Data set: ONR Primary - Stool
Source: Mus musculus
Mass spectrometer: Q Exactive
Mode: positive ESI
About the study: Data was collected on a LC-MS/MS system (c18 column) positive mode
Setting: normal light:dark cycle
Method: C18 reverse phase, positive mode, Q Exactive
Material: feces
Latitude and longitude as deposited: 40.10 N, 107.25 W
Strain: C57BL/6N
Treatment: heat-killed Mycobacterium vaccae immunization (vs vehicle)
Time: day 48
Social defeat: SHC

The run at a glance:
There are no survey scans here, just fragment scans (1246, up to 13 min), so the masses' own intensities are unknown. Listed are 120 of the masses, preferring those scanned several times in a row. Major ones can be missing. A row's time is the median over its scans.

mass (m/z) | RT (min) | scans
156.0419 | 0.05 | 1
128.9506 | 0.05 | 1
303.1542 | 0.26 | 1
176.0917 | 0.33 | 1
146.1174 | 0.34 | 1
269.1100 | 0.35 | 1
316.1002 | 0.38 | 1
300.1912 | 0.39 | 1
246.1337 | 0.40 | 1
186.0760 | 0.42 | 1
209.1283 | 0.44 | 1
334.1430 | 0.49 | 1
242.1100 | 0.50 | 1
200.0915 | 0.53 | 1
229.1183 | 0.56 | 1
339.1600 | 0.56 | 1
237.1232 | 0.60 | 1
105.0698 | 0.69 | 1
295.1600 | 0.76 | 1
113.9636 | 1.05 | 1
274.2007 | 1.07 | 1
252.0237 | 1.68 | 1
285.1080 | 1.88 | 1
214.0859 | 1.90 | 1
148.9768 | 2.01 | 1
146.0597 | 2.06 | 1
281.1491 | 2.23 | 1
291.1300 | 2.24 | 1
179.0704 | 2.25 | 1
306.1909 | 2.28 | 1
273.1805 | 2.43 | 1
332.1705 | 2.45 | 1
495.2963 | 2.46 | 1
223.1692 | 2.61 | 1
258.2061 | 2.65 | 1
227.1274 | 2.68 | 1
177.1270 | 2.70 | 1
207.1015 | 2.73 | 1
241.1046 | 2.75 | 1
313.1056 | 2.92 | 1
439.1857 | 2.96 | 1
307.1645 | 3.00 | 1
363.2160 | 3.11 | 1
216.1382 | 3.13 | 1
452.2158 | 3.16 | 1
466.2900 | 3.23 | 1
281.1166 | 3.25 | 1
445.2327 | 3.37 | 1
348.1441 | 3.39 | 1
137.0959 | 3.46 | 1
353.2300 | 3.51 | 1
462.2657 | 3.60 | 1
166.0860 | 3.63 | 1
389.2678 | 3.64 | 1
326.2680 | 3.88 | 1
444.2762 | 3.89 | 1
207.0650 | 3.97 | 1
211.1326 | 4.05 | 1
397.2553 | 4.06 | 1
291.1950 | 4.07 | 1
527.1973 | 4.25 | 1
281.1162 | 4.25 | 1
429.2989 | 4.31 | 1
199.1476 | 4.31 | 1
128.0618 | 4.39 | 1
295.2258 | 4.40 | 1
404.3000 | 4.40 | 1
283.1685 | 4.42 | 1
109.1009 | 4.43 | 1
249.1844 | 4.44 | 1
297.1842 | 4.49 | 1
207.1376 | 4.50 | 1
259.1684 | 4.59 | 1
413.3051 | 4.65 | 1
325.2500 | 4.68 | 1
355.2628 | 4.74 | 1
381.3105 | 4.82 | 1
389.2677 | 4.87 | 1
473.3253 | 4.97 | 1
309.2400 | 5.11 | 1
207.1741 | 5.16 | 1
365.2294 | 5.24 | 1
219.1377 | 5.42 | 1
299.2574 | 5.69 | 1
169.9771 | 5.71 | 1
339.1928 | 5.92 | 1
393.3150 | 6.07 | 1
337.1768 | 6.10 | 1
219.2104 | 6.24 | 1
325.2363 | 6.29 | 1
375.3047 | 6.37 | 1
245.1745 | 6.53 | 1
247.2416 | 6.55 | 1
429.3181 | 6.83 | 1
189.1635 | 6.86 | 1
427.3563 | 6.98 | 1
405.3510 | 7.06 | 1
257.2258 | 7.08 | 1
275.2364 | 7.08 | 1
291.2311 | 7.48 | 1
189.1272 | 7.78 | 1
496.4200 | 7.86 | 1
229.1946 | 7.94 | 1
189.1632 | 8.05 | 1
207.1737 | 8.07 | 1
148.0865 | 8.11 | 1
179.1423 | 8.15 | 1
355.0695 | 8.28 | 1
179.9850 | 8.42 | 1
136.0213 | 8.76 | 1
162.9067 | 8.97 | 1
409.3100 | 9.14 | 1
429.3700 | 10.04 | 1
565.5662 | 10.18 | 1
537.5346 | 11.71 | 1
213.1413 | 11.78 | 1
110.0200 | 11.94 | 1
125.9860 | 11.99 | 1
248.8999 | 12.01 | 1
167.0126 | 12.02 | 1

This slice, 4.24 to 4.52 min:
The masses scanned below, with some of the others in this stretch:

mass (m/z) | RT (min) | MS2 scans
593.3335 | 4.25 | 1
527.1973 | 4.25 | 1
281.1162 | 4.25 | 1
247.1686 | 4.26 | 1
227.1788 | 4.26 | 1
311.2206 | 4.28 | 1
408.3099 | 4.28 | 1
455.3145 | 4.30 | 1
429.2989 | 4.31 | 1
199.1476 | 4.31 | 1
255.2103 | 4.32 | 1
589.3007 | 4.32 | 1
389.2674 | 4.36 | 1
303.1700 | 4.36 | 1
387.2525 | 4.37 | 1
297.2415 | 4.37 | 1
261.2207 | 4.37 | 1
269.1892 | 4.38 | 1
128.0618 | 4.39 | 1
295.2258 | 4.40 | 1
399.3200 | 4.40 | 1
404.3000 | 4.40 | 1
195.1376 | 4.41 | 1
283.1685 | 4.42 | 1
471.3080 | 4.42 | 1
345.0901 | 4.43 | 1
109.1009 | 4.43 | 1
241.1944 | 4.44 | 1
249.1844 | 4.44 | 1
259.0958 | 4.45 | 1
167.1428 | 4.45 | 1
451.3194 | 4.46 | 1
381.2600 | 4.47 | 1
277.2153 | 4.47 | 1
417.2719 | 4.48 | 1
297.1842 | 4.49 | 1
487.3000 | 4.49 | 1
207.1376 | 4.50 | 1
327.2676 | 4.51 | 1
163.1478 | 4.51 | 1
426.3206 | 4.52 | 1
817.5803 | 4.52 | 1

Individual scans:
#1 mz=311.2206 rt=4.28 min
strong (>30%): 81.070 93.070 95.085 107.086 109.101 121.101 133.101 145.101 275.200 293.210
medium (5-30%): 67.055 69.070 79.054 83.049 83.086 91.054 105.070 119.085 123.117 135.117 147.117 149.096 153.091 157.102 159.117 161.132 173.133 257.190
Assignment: The ion is C18H31O4+. Estimated probability 1.00. Class: Fatty Acyls.
Assigned peaks:
67.055 = C5H7+
69.070 = C5H9+
79.054 = C6H7+
81.070 = C6H9+
83.049 = C5H7O+
83.086 = C6H11+
91.054 = C7H7+
93.070 = C7H9+
95.085 = C7H11+
105.070 = C8H9+
107.086 = C8H11+
109.101 = C8H13+
119.085 = C9H11+
121.101 = C9H13+
123.117 = C9H15+
133.101 = C10H13+
135.117 = C10H15+
145.101 = C11H13+
147.117 = C11H15+
149.096 = C10H13O+
153.091 = C9H13O2+
157.102 = C12H13+
159.117 = C12H15+
161.132 = C12H17+
257.190 = C18H25O+ (3 H2O lost)
275.200 = C18H27O2+ (2 H2O lost)
293.210 = C18H29O3+ (H2O lost)

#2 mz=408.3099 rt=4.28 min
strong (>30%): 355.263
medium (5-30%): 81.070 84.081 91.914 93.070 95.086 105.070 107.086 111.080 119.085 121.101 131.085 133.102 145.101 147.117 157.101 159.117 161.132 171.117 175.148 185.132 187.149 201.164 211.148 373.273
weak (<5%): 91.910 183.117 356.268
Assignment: The ion is C24H42NO4+. Estimated probability 1.00. Class: Steroids and steroid derivatives.
Assigned peaks:
81.070 = C6H9+
93.070 = C7H9+
95.086 = C7H11+
105.070 = C8H9+
107.086 = C8H11+
111.080 = C7H11O+
119.085 = C9H11+
121.101 = C9H13+
131.085 = C10H11+
133.102 = C10H13+
145.101 = C11H13+
147.117 = C11H15+
157.101 = C12H13+
159.117 = C12H15+
161.132 = C12H17+
171.117 = C13H15+
175.148 = C13H19+
183.117 = C14H15+
185.132 = C14H17+
187.149 = C14H19+
201.164 = C15H21+
211.148 = C16H19+
355.263 = C24H35O2+ (2 H2O + NH3 lost)
373.273 = C24H37O3+ (H2O + NH3 lost)

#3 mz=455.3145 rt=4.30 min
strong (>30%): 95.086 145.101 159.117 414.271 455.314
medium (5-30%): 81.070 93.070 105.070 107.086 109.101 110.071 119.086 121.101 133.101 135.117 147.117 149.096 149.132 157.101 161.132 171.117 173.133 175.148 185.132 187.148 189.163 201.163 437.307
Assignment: By mass alone: 173.133 C13H17+, 171.117 C13H15+, 161.132 C12H17+, 159.117 C12H15+, 157.101 C12H13+, 149.132 C11H17+, 149.096 C10H13O+, 147.117 C11H15+, 145.101 C11H13+, 135.117 C10H15+, 133.101 C10H13+, 121.101 C9H13+, 119.086 C9H11+, 110.071 C5H8N3+, 109.101 C8H13+, 107.086 C8H11+, 105.070 C8H9+, 95.086 C7H11+, 93.070 C7H9+, 81.070 C6H9+.

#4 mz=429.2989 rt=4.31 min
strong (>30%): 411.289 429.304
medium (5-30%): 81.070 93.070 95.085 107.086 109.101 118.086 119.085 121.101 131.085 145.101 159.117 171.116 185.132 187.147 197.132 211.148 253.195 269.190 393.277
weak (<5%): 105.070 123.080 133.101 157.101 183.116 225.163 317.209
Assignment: Precursor loses H2O to 411.289, 2 H2O to 393.277. By mass alone: 171.116 C13H15+, 159.117 C12H15+, 157.101 C12H13+, 145.101 C11H13+, 133.101 C10H13+, 131.085 C10H11+, 121.101 C9H13+, 119.085 C9H11+, 118.086 C5H12NO2+, 109.101 C8H13+, 107.086 C8H11+, 105.070 C8H9+, 95.085 C7H11+, 93.070 C7H9+, 81.070 C6H9+.

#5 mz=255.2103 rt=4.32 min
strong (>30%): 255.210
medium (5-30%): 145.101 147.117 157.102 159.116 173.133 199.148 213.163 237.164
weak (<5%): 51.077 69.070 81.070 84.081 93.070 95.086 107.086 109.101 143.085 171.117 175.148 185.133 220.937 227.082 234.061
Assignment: Precursor loses C3H6 to 213.163, C4H8 to 199.148. By mass alone: 173.133 C13H17+, 171.117 C13H15+, 159.116 C12H15+, 157.102 C12H13+, 147.117 C11H15+, 145.101 C11H13+, 143.085 C11H11+, 109.101 C8H13+, 107.086 C8H11+, 95.086 C7H11+, 93.070 C7H9+, 81.070 C6H9+, 69.070 C5H9+.

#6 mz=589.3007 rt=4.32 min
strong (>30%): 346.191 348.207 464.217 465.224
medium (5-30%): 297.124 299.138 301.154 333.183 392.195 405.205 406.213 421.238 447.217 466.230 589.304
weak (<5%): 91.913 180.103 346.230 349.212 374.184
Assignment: C33H41N4O6+; most likely C33H40N4O6 as [M+H]+. No structure assigned. Estimated probability 0.84. Class: Tetrapyrroles and derivatives.
Ranked candidates for C33H40N4O6 [M+H]+:
CC=C1C(=CC2=NC(=Cc3[nH]c(CC4NC(=O)C(CC)=C4C)c(C)c3CCC(=O)O)C(CCC(=O)O)=C2C)NC(=O)C1C (in silico): 10%
none of these: 90%
Assigned peaks:
297.124 = C17H17N2O3+
299.138 = C17H19N2O3+
301.154 = C17H21N2O3+
333.183 = C21H23N3O+•
346.191 = C22H24N3O+
348.207 = C22H26N3O+
392.195 = C20H28N2O6+•
405.205 = C26H29O4+
406.213 = C24H28N3O3+
447.217 = C28H31O5+
464.217 = C26H30N3O5+
465.224 = C26H31N3O5+•
589.304 = C33H41N4O6+ (precursor)

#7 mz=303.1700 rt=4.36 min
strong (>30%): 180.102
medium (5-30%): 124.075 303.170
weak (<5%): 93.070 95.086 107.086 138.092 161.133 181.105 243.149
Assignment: Ion formula probably C17H23N2O3+. Estimated probability 0.53.
Assigned peaks:
124.075 = C7H10NO+
180.102 = C10H14NO2+
303.170 = C17H23N2O3+ (precursor)

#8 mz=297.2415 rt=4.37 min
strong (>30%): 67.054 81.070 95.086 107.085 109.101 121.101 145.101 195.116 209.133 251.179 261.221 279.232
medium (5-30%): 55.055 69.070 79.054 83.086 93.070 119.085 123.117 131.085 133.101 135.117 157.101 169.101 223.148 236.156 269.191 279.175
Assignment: The ion is C18H33O3+. Estimated probability 0.92.
Assigned peaks:
55.055 = C4H7+
67.054 = C5H7+
69.070 = C5H9+
79.054 = C6H7+
81.070 = C6H9+
83.086 = C6H11+
93.070 = C7H9+
95.086 = C7H11+
107.085 = C8H11+
109.101 = C8H13+
119.085 = C9H11+
121.101 = C9H13+
123.117 = C9H15+
131.085 = C10H11+
133.101 = C10H13+
135.117 = C10H15+
145.101 = C11H13+
157.101 = C12H13+
261.221 = C18H29O+ (2 H2O lost)
279.232 = C18H31O2+ (H2O lost)

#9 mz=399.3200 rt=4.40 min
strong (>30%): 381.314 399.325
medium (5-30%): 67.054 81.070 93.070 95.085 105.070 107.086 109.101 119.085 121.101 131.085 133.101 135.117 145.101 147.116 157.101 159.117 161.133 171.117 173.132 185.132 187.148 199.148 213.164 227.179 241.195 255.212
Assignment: By mass alone: 173.132 C13H17+, 171.117 C13H15+, 161.133 C12H17+, 159.117 C12H15+, 157.101 C12H13+, 147.116 C11H15+, 145.101 C11H13+, 135.117 C10H15+, 133.101 C10H13+, 131.085 C10H11+, 121.101 C9H13+, 119.085 C9H11+, 109.101 C8H13+, 107.086 C8H11+, 105.070 C8H9+, 95.085 C7H11+, 93.070 C7H9+, 81.070 C6H9+, 67.054 C5H7+.

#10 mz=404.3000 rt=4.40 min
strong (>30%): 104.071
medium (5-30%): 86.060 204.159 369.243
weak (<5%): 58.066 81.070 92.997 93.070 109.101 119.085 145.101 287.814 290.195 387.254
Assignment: Ion formula probably C21H42NO6+. This scan alone may not settle the call. Estimated probability 0.72.
Assigned peaks:
86.060 = C4H8NO+
104.071 = C4H10NO2+
204.159 = C10H22NO3+

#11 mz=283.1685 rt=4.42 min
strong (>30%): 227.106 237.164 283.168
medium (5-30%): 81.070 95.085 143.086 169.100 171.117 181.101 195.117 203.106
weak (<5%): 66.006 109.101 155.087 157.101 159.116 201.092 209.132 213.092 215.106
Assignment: Ion formula probably C19H23O2+. Estimated probability 0.81.
Assigned peaks:
81.070 = C6H9+
95.085 = C7H11+
109.101 = C8H13+
143.086 = C11H11+
157.101 = C12H13+
169.100 = C13H13+
171.117 = C13H15+
181.101 = C14H13+
195.117 = C15H15+ (C4H8O2 lost)
203.106 = C13H15O2+ (C6H8 lost)
209.132 = C16H17+ (C3H6O2 lost)
215.106 = C14H15O2+ (C5H8 lost)
227.106 = C15H15O2+ (C4H8 lost)
237.164 = C18H21+ (CH2O2 lost)
283.168 = C19H23O2+ (precursor)

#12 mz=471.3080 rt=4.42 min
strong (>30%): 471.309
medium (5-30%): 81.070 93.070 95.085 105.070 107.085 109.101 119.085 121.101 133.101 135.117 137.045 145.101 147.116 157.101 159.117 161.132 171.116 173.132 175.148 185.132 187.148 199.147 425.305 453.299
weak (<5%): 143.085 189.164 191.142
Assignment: C29H43O5+; most likely C29H42O5 as [M+H]+. No structure assigned. Estimated probability 0.80.
Assigned peaks:
81.070 = C6H9+
93.070 = C7H9+
95.085 = C7H11+
105.070 = C8H9+
107.085 = C8H11+
109.101 = C8H13+
119.085 = C9H11+
121.101 = C9H13+
133.101 = C10H13+
135.117 = C10H15+
137.045 = C4H9O5+
143.085 = C11H11+
145.101 = C11H13+
147.116 = C11H15+
157.101 = C12H13+
159.117 = C12H15+
161.132 = C12H17+
171.116 = C13H15+
173.132 = C13H17+
175.148 = C13H19+
185.132 = C14H17+
187.148 = C14H19+
189.164 = C14H21+
191.142 = C13H19O+
199.147 = C15H19+
425.305 = C28H41O3+ (CH2O2 lost)
453.299 = C29H41O4+ (H2O lost)
471.309 = C29H43O5+ (precursor)

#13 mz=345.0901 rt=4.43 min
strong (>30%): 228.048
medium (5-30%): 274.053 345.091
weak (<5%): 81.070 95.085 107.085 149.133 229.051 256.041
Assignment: Formula candidates: C17H17N2O4S+ 0.61. The first would be C17H16N2O4S as [M+H]+. Assuming C17H17N2O4S+: peaks explained: 274.053 C14H12NO3S+, 228.048 C13H10NOS+.

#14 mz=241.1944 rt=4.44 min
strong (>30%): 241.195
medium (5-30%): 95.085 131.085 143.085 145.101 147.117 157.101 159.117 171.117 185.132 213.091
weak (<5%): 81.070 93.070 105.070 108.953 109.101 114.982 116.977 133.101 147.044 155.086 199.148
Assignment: Ion formula probably C18H25+. Estimated probability 0.74.
Assigned peaks:
81.070 = C6H9+
93.070 = C7H9+
95.085 = C7H11+
105.070 = C8H9+
109.101 = C8H13+
131.085 = C10H11+
133.101 = C10H13+
143.085 = C11H11+ (C7H14 lost)
145.101 = C11H13+ (C7H12 lost)
147.117 = C11H15+ (C7H10 lost)
155.086 = C12H11+ (C6H14 lost)
157.101 = C12H13+ (C6H12 lost)
159.117 = C12H15+ (C6H10 lost)
171.117 = C13H15+ (C5H10 lost)
185.132 = C14H17+ (C4H8 lost)
199.148 = C15H19+ (C3H6 lost)
241.195 = C18H25+ (precursor)

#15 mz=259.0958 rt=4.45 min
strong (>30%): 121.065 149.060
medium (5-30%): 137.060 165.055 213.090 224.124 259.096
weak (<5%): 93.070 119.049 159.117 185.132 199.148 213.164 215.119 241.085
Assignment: The ion is C15H15O4+. Estimated probability 1.00. Class: Stilbenes.
Assigned peaks:
121.065 = C8H9O+
137.060 = C8H9O2+
149.060 = C9H9O2+
159.117 = C12H15+ (C3O4 lost)
165.055 = C9H9O3+ (C6H6O lost)
213.090 = C14H13O2+ (CH2O2 lost)
241.085 = C15H13O3+ (H2O lost)
259.096 = C15H15O4+ (precursor)

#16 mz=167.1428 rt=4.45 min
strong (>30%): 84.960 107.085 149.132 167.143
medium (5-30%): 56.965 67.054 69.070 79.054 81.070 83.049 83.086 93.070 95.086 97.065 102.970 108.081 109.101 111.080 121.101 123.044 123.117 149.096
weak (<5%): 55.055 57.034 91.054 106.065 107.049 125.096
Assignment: The ion is C11H19O+. Estimated probability 1.00.
Assigned peaks:
67.054 = C5H7+
69.070 = C5H9+ (C6H10O lost)
79.054 = C6H7+ (C5H12O lost)
81.070 = C6H9+ (C5H10O lost)
83.049 = C5H7O+ (C6H12 lost)
83.086 = C6H11+ (C5H8O lost)
91.054 = C7H7+
93.070 = C7H9+ (C4H10O lost)
95.086 = C7H11+ (C4H8O lost)
97.065 = C6H9O+ (C5H10 lost)
107.085 = C8H11+ (C3H8O lost)
109.101 = C8H13+ (C3H6O lost)
111.080 = C7H11O+ (C4H8 lost)
121.101 = C9H13+ (C2H6O lost)
123.117 = C9H15+ (C2H4O lost)
125.096 = C8H13O+ (C3H6 lost)
149.132 = C11H17+ (H2O lost)
167.143 = C11H19O+ (precursor)

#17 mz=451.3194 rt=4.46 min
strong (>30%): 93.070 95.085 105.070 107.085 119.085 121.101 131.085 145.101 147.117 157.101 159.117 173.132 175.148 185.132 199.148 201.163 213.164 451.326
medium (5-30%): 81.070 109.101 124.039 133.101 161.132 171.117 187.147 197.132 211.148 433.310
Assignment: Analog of 3-Hydroxy-11-ursen-28,13-olide (CC1CCC23CCC4(C)C5(C)CCC6C(C)(C)C(O)CCC6(C)C5C=CC4(OC2=O)C3C1C); mass difference -4.0313, -H4. Formula C30H42O3, [M+H]+. The scaffold is a hypothesis.
Assigned peaks:
81.070 = C6H9+
93.070 = C7H9+
95.085 = C7H11+
105.070 = C8H9+
107.085 = C8H11+
109.101 = C8H13+
119.085 = C9H11+
121.101 = C9H13+
131.085 = C10H11+
133.101 = C10H13+
145.101 = C11H13+
147.117 = C11H15+
157.101 = C12H13+
159.117 = C12H15+
161.132 = C12H17+
171.117 = C13H15+
173.132 = C13H17+
175.148 = C13H19+
185.132 = C14H17+
187.147 = C14H19+
197.132 = C15H17+
199.148 = C15H19+
201.163 = C15H21+
211.148 = C16H19+
433.310 = C30H41O2+ (H2O lost)
451.326 = C30H43O3+ (precursor)

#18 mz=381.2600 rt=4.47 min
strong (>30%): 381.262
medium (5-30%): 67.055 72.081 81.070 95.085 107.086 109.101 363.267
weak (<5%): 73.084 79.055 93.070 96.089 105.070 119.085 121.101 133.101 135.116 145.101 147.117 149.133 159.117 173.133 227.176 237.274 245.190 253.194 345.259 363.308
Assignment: Ion formula probably C20H38NaO5+. This scan alone may not settle the call. Estimated probability 0.70.
Assigned peaks:
67.055 = C5H7+
79.055 = C6H7+
81.070 = C6H9+
93.070 = C7H9+
95.085 = C7H11+
105.070 = C8H9+
107.086 = C8H11+
109.101 = C8H13+
119.085 = C9H11+
121.101 = C9H13+
133.101 = C10H13+
135.116 = C10H15+
145.101 = C11H13+
147.117 = C11H15+
149.133 = C11H17+
159.117 = C12H15+
173.133 = C13H17+
245.190 = C17H25O+
381.262 = C20H38NaO5+ (precursor)

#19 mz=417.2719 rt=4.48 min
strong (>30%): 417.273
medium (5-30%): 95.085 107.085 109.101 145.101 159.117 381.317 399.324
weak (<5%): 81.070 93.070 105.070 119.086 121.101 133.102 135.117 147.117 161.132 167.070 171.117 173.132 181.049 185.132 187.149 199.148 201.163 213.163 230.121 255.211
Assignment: By mass alone: 173.132 C13H17+, 171.117 C13H15+, 159.117 C12H15+, 147.117 C11H15+, 145.101 C11H13+, 135.117 C10H15+, 133.102 C10H13+, 121.101 C9H13+, 119.086 C9H11+, 109.101 C8H13+, 107.085 C8H11+, 105.070 C8H9+, 95.085 C7H11+, 93.070 C7H9+, 81.070 C6H9+.

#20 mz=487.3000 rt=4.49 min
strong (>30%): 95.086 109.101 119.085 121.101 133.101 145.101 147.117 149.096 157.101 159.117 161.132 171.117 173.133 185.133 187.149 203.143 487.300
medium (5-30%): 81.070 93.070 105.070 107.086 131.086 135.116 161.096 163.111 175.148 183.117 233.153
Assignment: Formula candidates: C24H43N2O8+ 0.82. The first would be C24H42N2O8 as [M+H]+. Assuming C24H43N2O8+: fragment formulas: 233.153 C15H21O2+, 203.143 C14H19O+, 187.149 C14H19+, 185.133 C14H17+, 183.117 C14H15+, 175.148 C13H19+, 173.133 C13H17+, 171.117 C13H15+, 163.111 C11H15O+, 161.132 C12H17+, 161.096 C11H13O+, 159.117 C12H15+, 157.101 C12H13+, 149.096 C10H13O+, 147.117 C11H15+, 145.101 C11H13+, 135.116 C10H15+, 133.101 C10H13+, 131.086 C10H11+, 121.101 C9H13+, 119.085 C9H11+, 109.101 C8H13+, 107.086 C8H11+, 105.070 C8H9+, 95.086 C7H11+, 93.070 C7H9+, 81.070 C6H9+.

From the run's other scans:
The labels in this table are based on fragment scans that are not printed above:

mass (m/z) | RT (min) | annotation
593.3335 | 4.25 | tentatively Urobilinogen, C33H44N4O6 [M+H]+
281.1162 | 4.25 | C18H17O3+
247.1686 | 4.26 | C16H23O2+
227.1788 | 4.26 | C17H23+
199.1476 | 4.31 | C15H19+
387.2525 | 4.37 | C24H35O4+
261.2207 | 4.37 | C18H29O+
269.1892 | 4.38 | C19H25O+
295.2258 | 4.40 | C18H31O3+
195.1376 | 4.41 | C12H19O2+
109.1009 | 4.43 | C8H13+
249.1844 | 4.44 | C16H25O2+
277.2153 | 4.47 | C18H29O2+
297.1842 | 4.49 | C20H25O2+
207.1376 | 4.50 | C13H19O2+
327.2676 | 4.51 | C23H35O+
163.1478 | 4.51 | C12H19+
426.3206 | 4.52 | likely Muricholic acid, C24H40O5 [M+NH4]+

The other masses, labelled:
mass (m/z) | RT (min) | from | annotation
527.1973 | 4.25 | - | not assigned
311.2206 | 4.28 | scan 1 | C18H31O4+
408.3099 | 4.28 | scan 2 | C24H42NO4+
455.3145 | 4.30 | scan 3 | not assigned
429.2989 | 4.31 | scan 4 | not assigned
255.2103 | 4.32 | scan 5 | not assigned
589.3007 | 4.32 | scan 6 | probably C33H40N4O6 [M+H]+
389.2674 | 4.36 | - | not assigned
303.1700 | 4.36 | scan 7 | tentatively C17H23N2O3+
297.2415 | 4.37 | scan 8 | C18H33O3+
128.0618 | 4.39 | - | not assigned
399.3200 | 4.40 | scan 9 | not assigned
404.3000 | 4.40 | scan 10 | tentatively C21H42NO6+
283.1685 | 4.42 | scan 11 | tentatively C19H23O2+
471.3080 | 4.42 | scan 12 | probably C29H42O5 [M+H]+
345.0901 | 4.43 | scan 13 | not assigned
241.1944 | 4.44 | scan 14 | tentatively C18H25+
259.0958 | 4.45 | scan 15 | C15H15O4+
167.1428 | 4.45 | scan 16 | C11H19O+
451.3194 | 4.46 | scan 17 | probably C30H42O3 [M+H]+
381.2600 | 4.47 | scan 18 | tentatively C20H38NaO5+
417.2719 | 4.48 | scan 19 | not assigned
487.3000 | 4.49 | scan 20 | not assigned
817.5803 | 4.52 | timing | probably [2M+H]+ of the molecule that gives 426.3206 (likely Muricholic acid)

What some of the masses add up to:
- At 4.52 min, 2 masses probably come from one molecule, likely Muricholic acid (C24H40O5): 426.3206 [M+NH4]+ and 817.5803 [2M+H]+.